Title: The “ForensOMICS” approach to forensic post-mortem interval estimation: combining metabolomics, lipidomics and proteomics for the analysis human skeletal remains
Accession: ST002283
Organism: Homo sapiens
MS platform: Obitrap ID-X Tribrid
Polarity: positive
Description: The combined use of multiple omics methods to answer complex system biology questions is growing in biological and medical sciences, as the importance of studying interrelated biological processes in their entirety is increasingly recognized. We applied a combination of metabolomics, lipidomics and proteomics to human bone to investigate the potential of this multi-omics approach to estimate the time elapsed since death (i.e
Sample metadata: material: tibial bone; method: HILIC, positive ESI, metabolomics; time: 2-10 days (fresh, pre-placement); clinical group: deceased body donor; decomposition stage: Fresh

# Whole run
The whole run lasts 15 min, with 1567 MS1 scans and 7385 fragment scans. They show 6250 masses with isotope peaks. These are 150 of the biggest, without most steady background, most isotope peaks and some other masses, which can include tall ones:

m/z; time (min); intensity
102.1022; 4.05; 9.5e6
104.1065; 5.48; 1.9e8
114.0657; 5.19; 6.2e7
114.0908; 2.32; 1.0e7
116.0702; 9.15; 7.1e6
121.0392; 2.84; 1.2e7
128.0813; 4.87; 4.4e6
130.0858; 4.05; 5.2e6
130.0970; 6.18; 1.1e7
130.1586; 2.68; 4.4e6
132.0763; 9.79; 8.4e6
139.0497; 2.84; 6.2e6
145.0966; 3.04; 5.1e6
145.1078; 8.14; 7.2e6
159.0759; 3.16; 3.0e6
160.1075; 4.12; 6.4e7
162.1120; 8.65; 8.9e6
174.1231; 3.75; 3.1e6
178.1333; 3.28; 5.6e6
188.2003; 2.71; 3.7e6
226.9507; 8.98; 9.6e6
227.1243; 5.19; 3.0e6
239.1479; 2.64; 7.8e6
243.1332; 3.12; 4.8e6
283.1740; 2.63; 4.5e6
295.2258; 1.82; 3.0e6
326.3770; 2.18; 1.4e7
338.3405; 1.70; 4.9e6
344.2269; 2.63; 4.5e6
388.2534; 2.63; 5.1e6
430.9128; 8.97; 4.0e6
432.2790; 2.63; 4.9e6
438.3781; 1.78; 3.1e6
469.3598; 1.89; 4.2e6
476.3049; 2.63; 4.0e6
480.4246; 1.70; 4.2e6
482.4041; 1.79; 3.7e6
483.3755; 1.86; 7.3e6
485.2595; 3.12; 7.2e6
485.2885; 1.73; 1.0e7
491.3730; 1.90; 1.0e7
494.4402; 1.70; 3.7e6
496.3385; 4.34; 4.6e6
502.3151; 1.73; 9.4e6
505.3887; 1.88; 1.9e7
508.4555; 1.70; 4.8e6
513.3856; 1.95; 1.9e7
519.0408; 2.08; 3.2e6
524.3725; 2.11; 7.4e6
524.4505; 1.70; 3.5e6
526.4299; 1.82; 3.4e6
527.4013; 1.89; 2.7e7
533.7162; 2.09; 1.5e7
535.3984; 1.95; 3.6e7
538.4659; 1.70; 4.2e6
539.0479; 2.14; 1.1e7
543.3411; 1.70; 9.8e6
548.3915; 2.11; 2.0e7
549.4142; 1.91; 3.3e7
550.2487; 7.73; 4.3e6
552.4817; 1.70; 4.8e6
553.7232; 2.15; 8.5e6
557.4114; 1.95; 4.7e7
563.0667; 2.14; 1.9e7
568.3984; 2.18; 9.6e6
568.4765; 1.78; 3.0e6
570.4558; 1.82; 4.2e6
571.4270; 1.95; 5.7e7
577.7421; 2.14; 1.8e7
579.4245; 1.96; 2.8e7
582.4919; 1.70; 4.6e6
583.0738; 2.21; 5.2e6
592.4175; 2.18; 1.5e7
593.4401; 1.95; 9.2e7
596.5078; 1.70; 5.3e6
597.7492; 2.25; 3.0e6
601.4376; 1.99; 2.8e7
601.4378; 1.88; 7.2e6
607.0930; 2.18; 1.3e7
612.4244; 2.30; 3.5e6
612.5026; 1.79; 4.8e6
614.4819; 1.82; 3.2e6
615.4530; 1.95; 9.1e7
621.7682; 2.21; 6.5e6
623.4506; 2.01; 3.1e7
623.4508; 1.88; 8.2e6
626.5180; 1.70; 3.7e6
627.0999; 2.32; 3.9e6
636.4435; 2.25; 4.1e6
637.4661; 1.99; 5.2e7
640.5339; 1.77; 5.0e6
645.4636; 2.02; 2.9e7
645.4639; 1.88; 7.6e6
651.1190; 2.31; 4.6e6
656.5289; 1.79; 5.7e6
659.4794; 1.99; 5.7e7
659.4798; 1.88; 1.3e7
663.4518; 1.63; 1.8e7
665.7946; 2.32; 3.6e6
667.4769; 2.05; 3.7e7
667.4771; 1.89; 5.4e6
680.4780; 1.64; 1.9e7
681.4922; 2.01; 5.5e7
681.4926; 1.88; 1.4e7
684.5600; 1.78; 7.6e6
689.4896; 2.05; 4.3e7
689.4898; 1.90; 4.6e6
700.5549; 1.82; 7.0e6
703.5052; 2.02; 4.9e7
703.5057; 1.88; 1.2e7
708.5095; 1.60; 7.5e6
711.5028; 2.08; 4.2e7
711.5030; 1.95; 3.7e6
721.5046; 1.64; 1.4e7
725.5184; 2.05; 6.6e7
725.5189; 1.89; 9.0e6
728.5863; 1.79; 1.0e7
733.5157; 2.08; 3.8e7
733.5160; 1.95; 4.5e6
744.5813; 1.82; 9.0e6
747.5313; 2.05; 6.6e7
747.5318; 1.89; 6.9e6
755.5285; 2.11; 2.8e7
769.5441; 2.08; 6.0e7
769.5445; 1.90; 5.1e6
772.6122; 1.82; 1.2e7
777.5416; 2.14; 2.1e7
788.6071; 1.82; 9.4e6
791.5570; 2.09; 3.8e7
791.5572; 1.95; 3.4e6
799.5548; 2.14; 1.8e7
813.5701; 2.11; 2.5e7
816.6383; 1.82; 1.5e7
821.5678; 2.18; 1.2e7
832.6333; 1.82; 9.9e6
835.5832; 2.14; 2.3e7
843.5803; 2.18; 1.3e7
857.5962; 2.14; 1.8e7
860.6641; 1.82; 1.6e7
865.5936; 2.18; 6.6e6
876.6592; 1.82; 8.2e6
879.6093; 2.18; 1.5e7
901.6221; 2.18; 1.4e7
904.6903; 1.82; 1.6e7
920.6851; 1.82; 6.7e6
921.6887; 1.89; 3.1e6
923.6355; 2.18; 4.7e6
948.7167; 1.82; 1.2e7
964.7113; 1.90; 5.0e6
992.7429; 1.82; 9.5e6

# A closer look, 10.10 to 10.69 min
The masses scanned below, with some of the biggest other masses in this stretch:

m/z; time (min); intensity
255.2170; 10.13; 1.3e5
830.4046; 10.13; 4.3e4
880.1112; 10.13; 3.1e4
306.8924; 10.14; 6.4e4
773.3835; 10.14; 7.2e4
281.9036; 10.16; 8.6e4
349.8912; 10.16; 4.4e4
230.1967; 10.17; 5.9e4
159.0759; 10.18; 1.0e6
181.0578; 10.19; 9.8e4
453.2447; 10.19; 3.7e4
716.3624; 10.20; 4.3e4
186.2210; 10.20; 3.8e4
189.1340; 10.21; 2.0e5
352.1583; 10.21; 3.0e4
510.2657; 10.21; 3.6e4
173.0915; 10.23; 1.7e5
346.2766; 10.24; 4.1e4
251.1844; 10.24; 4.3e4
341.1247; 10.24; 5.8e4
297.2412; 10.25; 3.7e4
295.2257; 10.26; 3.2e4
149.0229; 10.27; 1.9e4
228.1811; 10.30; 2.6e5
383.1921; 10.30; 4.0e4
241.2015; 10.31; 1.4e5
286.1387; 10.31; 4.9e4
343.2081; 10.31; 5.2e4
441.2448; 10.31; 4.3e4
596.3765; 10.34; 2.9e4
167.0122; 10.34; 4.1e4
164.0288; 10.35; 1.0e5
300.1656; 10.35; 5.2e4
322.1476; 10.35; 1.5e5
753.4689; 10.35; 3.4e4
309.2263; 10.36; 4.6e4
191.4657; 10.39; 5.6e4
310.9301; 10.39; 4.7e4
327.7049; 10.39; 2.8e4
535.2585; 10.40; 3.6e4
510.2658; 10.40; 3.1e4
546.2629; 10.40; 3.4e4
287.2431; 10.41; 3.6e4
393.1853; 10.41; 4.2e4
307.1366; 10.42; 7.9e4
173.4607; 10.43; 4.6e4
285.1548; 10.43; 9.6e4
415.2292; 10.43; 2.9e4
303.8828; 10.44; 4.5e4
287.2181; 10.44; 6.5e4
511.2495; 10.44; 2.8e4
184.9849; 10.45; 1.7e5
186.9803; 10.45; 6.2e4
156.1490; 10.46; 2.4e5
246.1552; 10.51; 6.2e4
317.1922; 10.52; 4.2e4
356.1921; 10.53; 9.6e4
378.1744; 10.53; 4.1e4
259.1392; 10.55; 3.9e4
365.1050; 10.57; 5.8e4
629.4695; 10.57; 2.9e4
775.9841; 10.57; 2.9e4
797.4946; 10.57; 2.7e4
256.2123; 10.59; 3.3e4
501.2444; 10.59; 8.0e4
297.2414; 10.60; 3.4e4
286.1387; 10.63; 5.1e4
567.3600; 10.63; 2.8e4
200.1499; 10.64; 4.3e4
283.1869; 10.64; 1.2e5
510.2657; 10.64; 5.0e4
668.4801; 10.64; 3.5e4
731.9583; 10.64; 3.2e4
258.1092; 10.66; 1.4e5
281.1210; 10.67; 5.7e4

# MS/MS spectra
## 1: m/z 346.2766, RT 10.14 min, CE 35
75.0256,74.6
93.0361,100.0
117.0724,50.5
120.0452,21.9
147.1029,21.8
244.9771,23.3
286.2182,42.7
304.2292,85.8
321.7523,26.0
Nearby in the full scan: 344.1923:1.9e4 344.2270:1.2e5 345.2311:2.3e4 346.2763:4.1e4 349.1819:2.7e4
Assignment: Candidate ion formulas, none certain: C19H40NO2S+, score 0.09. Mass differences fit C3H6 to 304.2292.

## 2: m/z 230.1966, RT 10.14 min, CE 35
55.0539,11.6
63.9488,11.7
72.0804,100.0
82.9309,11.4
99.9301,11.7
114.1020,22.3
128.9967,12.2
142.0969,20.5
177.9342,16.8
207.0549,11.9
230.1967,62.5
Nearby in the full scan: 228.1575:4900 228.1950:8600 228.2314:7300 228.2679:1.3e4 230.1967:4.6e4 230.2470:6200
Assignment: Ion C10H24N5O+, likely [M+H]+ of C10H23N5O; structure open.
Fragment ions: 55.0539 C4H7+; 72.0804 C4H10N+; 114.1020 C5H12N3+; 142.0969 C6H12N3O+; 230.1967 precursor
Possible structures for C10H23N5O [M+H]+ (probability): CC(C)C(N)C(=O)NCCCCNC(=N)N (in silico) (15%); CC(C)C(NC(=O)C(N)CCCN)C(=N)N (4%); N=C(NCCCCN)NCCCCNC=O (in silico) (3%); not listed (78%)

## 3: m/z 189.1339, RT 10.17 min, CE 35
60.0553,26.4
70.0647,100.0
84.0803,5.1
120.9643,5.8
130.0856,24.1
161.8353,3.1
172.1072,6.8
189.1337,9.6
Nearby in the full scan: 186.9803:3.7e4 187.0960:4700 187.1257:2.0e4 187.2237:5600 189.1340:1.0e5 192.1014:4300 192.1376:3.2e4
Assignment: [M+H]+ of C7H16N4O2; probably Arginine methyl ester, COC(=O)C(N)CCCN=C(N)N or a near isomer.
Fragment ions: 70.0647 C4H8N+; 84.0803 C5H10N+; 130.0856 C6H12NO2+; 172.1072 C7H14N3O2+; 189.1337 precursor

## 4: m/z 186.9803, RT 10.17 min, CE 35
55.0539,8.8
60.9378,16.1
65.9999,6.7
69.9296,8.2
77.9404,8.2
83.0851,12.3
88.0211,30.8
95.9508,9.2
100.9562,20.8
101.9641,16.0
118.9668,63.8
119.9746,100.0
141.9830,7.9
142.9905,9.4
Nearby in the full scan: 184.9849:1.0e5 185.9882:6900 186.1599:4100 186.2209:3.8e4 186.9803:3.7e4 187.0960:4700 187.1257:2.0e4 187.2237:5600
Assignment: Reads as inorganic or metal-containing ion.

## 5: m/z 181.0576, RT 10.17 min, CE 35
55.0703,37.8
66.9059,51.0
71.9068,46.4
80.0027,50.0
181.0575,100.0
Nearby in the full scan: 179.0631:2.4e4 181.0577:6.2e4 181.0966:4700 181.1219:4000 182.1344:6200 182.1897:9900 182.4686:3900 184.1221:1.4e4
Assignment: Ion formula C6H10N2NaO3+; adduct and structure open. This ion alone may not settle the call. Much of the strong signal is not assigned to this ion.

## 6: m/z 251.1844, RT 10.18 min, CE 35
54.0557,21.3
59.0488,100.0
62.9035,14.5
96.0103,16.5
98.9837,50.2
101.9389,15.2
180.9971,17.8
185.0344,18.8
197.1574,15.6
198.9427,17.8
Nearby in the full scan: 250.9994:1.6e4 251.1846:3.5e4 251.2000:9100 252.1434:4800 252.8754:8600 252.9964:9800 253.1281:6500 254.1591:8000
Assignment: Ion formula C12H27O5+; adduct and structure open. A better scan would help confirm this. Much of the strong signal is not assigned to this ion.

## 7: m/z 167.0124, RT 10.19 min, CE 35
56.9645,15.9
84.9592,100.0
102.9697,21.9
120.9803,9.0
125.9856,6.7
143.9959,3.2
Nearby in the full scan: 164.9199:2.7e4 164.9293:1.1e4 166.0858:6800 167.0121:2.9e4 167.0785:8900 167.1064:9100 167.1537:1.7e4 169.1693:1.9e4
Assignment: Reads as inorganic or metal-containing ion. The spectrum may be mixed.

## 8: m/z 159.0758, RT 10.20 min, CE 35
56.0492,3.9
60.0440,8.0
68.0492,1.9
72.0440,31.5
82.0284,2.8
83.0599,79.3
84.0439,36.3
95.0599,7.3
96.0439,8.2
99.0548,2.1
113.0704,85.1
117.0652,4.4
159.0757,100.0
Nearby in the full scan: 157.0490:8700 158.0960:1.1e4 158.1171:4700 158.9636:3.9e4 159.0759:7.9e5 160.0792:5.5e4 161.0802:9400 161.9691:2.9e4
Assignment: [M+H]+, C6H10N2O3, CC1=NC(C(=O)O)C(O)CN1, 5-hydroxyectoine [level 2].
Fragment ions: 56.0492 C3H6N+; 60.0440 C2H6NO+; 72.0440 C3H6NO+; 83.0599 C4H7N2+; 84.0439 C4H6NO+; 95.0599 C5H7N2+; 96.0439 C5H6NO+; 99.0548 C4H7N2O+; 113.0704 C5H9N2O+; 117.0652 C4H9N2O2+; 159.0757 precursor

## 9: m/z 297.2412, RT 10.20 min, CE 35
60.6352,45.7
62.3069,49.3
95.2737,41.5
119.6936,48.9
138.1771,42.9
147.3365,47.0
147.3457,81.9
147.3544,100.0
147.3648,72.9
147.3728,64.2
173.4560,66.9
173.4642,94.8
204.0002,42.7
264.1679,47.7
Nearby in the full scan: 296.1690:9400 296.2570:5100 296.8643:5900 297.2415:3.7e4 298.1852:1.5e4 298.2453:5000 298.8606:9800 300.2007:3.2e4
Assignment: Ion formula probably C18H33O3+. Much of the strong signal is not assigned to this ion.

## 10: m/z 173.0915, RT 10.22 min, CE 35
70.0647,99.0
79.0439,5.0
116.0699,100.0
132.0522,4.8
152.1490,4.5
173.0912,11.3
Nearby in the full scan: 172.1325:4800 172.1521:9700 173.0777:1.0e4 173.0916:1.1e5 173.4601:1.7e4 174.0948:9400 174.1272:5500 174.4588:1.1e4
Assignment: [M+H]+ of C7H12N2O3; probably Glycyl-L-proline, NCC(=O)N1CCCC1C(=O)O or a near isomer.
Fragment ions: 70.0647 C4H8N+; 116.0699 C5H10NO2+; 173.0912 precursor

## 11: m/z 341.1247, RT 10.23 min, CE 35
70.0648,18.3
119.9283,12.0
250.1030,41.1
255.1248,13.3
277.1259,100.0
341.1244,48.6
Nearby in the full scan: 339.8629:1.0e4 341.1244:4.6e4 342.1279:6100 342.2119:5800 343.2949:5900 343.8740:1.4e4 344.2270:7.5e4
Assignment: Mass differences fit C3H2O3 to 255.1248.

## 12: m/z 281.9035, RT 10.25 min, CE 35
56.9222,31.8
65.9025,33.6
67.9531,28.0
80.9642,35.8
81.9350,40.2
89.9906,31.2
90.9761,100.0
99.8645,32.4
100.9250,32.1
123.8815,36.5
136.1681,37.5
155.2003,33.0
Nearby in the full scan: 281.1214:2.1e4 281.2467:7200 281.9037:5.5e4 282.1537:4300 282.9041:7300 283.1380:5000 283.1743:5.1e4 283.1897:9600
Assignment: Reads as inorganic or metal-containing ion.

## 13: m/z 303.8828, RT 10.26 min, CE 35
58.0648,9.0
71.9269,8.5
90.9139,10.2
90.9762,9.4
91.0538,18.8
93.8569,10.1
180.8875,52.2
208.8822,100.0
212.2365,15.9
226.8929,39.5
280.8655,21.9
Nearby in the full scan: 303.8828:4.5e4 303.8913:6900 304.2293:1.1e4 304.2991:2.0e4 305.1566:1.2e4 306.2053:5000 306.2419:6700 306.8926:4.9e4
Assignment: Reads as inorganic or metal-containing ion.

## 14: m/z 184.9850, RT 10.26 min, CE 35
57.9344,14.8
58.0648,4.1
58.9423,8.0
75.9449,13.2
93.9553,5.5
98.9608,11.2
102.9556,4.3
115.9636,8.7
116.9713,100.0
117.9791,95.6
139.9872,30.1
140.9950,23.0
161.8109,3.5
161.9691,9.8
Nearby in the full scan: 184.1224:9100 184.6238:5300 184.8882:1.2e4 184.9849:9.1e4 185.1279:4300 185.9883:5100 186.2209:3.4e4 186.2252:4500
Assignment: Reads as inorganic or metal-containing ion.

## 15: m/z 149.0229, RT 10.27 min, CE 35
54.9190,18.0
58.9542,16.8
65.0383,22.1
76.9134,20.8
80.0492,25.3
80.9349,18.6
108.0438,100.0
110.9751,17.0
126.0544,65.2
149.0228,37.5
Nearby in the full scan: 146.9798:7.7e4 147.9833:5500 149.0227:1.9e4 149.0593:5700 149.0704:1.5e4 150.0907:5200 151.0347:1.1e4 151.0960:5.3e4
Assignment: Ion formula probably C8H5O3+. Much of the strong signal is not assigned to this ion. The spectrum may be mixed.

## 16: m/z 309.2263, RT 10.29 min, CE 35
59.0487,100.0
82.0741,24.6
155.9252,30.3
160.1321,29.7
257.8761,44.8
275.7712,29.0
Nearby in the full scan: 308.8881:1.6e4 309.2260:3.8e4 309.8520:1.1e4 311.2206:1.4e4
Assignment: Ion formula probably C15H33O6+. A better scan would help confirm this. Much of the strong signal is not assigned to this ion.

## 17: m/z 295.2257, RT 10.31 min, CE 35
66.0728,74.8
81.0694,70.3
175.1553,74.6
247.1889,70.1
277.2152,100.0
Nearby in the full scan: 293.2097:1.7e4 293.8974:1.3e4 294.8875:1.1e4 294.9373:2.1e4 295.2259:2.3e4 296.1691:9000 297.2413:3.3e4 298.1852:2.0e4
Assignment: Ion formula C18H31O3+; adduct and structure open. The spectrum may be mixed.

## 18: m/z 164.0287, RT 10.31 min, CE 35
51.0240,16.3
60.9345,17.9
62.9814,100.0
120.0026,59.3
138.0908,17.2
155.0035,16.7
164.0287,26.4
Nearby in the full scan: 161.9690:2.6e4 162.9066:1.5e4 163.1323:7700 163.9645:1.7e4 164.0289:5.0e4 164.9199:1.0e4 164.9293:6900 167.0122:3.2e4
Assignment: Reads as inorganic or metal-containing ion. A better scan would help confirm this.

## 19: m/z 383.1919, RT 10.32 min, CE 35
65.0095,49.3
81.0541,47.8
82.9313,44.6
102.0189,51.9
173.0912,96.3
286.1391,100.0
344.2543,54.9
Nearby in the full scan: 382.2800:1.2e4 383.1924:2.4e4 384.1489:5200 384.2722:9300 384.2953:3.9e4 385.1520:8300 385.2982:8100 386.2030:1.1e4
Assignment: Ion C17H27N4O6+, likely [M+H]+ of C17H26N4O6; structure open. A better scan would help confirm this.
Fragment ions: 102.0189 C3H4NO3+; 173.0912 C7H13N2O3+; 286.1391 C12H20N3O5+
Possible structures for C17H26N4O6 [M+H]+ (probability): O=C(O)C1CCCN1C(=O)CNC(=O)C1CC(O)CN1C(=O)C1CCCN1 (in silico) (16%); not listed (84%)

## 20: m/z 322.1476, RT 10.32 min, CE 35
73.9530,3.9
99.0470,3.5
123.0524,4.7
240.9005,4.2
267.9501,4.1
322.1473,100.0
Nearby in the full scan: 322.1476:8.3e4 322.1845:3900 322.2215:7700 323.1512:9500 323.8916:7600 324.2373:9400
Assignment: Ion formula probably C12H21N5NaO4+. A better scan would help confirm this.

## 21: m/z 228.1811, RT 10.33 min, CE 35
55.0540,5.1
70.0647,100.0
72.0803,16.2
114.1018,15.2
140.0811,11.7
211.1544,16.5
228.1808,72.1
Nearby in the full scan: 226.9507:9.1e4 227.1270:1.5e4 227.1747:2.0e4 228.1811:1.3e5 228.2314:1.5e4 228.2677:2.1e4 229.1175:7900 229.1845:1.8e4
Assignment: Ion C10H22N5O+, likely [M+H]+ of C10H21N5O; structure open.
Fragment ions: 55.0540 C4H7+; 70.0647 C4H8N+; 72.0803 C4H10N+; 114.1018 C5H12N3+; 140.0811 C6H10N3O+; 211.1544 C10H19N4O+; 228.1808 precursor
Possible structures for C10H21N5O [M+H]+ (probability): N=C(N)NCCCCNC(=O)C1CCCN1 (in silico) (16%); not listed (84%)

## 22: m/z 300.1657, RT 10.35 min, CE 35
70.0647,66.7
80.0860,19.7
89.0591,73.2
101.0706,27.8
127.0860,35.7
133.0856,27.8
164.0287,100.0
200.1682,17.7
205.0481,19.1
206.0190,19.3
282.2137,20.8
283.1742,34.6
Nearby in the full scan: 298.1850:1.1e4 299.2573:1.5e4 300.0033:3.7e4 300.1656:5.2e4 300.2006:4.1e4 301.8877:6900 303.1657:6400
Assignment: Ion formula C12H22N5O4+; adduct and structure open. A better scan would help confirm this. Much of the strong signal is not assigned to this ion. The spectrum may be mixed.

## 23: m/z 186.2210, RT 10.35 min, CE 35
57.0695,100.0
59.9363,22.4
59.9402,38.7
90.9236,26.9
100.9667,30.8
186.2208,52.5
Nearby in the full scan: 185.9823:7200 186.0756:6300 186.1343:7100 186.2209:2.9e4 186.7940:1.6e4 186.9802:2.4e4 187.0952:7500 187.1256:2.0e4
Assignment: Ion formula C12H28N+; adduct and structure open. The spectrum may be mixed.

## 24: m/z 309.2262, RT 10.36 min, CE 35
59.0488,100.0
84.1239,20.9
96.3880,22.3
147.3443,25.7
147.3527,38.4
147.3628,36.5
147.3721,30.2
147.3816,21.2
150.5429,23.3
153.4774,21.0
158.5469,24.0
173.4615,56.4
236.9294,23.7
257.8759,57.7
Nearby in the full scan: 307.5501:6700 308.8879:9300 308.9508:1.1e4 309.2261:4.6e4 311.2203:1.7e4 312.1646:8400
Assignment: [M+H]+ of C15H32O6; best candidate, uncertain: PPG (5), CC(O)COC(C)COC(C)COC(C)COC(C)CO. Much of the strong signal is not assigned to this ion.

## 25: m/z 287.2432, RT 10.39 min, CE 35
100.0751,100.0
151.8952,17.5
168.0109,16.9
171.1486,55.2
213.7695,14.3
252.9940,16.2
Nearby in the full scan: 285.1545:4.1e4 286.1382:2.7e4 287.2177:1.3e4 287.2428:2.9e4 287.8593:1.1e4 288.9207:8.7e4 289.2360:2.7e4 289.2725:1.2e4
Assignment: Ion formula probably C14H31N4O2+.
Fragment ions: 100.0751 C5H10NO+; 171.1486 C9H19N2O+
Possible structures for C14H30N4O2 [M+H]+ (probability): N1,N12-Diacetylspermine, CC(=O)NCCCNCCCCNCCCNC(C)=O (46%); not listed (54%)

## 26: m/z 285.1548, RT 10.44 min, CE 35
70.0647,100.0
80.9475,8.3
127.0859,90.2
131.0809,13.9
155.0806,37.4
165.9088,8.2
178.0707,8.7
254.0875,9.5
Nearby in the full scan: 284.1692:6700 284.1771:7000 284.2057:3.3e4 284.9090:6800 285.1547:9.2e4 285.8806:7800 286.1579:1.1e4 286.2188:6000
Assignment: Ion C12H21N4O4+, likely [M+H]+ of C12H20N4O4; structure open.
Fragment ions: 70.0647 C4H8N+; 127.0859 C6H11N2O+; 131.0809 C5H11N2O2+; 155.0806 C7H11N2O2+
Possible structures for C12H20N4O4 [M+H]+ (probability): NCC(=O)N1CCCC1C(=O)N1CC(O)CC1C(N)=O (in silico) (14%); not listed (86%)

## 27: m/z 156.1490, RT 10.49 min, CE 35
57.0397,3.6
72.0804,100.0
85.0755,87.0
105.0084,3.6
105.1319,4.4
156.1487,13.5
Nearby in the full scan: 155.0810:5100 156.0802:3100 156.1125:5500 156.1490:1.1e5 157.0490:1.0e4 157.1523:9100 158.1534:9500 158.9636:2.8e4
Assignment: Ion formula C8H18N3+; adduct and structure open.
Fragment ions: 72.0804 C4H10N+; 85.0755 C4H9N2+; 156.1487 precursor

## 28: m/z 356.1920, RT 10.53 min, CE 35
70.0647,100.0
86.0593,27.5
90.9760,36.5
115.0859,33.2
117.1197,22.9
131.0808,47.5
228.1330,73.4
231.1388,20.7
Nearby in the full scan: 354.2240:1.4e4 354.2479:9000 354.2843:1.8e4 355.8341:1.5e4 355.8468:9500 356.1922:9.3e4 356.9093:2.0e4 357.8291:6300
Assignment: Ion C15H26N5O5+, likely [M+H]+ of C15H25N5O5; structure open.
Fragment ions: 70.0647 C4H8N+; 86.0593 C4H8NO+; 115.0859 C5H11N2O+; 131.0808 C5H11N2O2+; 228.1330 C10H18N3O3+

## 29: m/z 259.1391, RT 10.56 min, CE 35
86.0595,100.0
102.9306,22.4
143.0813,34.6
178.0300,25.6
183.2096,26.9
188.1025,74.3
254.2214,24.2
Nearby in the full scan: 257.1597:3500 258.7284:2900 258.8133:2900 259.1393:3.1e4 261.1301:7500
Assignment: Ion C10H19N4O4+, likely [M+H]+ of C10H18N4O4; structure open. Class: Carboxylic acids and derivatives.
Fragment ions: 86.0595 C4H8NO+; 143.0813 C6H11N2O2+; 188.1025 C7H14N3O3+
Possible structures for C10H18N4O4 [M+H]+ (probability): CC(N)C(=O)N1CC(O)CC1C(=O)NCC(N)=O (in silico) (23%); not listed (77%)

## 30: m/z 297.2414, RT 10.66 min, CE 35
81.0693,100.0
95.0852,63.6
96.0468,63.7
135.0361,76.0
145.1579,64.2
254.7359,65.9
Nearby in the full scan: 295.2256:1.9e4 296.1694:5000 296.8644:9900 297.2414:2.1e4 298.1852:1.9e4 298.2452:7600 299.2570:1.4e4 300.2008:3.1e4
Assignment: Ion formula C18H33O3+; adduct and structure open.
Fragment ions: 81.0693 C6H9+; 95.0852 C7H11+; 145.1579 C9H21O+

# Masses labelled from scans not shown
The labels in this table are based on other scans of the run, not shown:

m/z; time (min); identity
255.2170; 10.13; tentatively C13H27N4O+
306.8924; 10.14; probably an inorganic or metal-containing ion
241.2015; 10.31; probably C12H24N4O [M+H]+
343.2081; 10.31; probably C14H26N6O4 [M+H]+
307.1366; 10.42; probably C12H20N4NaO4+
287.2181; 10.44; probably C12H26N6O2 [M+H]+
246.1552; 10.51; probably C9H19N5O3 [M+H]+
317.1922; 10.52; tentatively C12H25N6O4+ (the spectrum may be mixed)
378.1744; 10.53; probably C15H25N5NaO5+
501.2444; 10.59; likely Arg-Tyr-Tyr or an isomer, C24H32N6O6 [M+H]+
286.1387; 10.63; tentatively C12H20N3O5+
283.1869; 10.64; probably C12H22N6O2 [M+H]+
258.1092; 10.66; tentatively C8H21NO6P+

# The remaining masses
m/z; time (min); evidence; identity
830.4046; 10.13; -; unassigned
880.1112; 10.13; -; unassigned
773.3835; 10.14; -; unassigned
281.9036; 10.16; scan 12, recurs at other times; probably an inorganic or metal-containing ion (perhaps background, or a peak's tail)
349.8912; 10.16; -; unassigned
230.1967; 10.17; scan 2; probably C10H23N5O [M+H]+
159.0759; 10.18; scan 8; putatively 5-hydroxyectoine, C6H10N2O3 [M+H]+
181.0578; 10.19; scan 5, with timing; probably [M+Na]+ of the molecule that gives 159.0759 (putatively 5-hydroxyectoine)
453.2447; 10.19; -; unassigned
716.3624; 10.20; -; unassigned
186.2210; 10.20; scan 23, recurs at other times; probably C12H28N+ (the spectrum may be mixed) (perhaps background, or a peak's tail)
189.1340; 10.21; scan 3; likely Arginine methyl ester or an isomer, C7H16N4O2 [M+H]+
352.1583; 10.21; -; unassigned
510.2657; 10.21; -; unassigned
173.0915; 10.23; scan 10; likely Glycyl-L-proline or an isomer, C7H12N2O3 [M+H]+
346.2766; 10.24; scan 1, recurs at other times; unassigned (perhaps background, or a peak's tail)
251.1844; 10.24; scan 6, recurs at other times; probably C12H27O5+ (the spectrum may be mixed) (perhaps background, or a peak's tail)
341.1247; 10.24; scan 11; unassigned
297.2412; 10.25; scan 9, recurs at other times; tentatively C18H33O3+ (the spectrum may be mixed) (perhaps background, or a peak's tail)
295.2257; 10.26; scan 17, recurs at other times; probably C18H31O3+ (the spectrum may be mixed) (perhaps background, or a peak's tail)
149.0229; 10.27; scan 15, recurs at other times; tentatively C8H5O3+ (the spectrum may be mixed) (perhaps background, or a peak's tail)
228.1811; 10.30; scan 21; probably C10H21N5O [M+H]+
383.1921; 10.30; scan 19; probably C17H26N4O6 [M+H]+
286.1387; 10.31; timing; probably an in-source fragment of the molecule that gives 383.1921 (C17H26N4O6)
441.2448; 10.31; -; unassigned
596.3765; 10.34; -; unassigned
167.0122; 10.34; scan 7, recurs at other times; probably an inorganic or metal-containing ion (perhaps background, or a peak's tail)
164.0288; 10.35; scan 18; probably an inorganic or metal-containing ion
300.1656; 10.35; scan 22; probably C12H22N5O4+ (the spectrum may be mixed)
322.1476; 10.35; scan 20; tentatively C12H21N5NaO4+
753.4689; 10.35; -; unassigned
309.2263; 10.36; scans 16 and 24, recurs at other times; tentatively PPG (5), C15H32O6 [M+H]+ (the spectrum may be mixed), usually a lab contaminant (perhaps background, or a peak's tail)
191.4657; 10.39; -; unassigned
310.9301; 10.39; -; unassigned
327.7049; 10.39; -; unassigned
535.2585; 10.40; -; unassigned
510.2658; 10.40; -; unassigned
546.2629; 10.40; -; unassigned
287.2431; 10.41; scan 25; tentatively C14H31N4O2+
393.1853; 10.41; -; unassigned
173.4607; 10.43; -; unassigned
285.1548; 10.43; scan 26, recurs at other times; probably C12H20N4O4 [M+H]+ (perhaps background, or a peak's tail)
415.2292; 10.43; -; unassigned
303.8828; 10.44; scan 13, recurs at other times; probably an inorganic or metal-containing ion (perhaps background, or a peak's tail)
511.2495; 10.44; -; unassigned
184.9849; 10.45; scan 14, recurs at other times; probably an inorganic or metal-containing ion (perhaps background, or a peak's tail)
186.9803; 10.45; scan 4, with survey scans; probably an isotope peak of 184.9849
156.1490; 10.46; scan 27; C8H18N3+
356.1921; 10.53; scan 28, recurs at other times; probably C15H25N5O5 [M+H]+ (perhaps background, or a peak's tail)
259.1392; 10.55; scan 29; probably C10H18N4O4 [M+H]+
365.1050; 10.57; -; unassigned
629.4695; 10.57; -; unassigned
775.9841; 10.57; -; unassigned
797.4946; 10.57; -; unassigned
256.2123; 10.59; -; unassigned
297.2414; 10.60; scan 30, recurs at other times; C18H33O3+ (perhaps background, or a peak's tail)
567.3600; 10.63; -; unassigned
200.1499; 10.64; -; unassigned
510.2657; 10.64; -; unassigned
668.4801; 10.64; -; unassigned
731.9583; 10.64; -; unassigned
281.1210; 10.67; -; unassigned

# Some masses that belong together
- At 10.18 min, 2 masses probably come from one molecule, putatively 5-hydroxyectoine (C6H10N2O3): 159.0759 [M+H]+ and 181.0578 [M+Na]+.
- At 10.30 min, 2 masses probably come from one molecule, C17H26N4O6: 383.1921 [M+H]+ and 286.1387 fragment.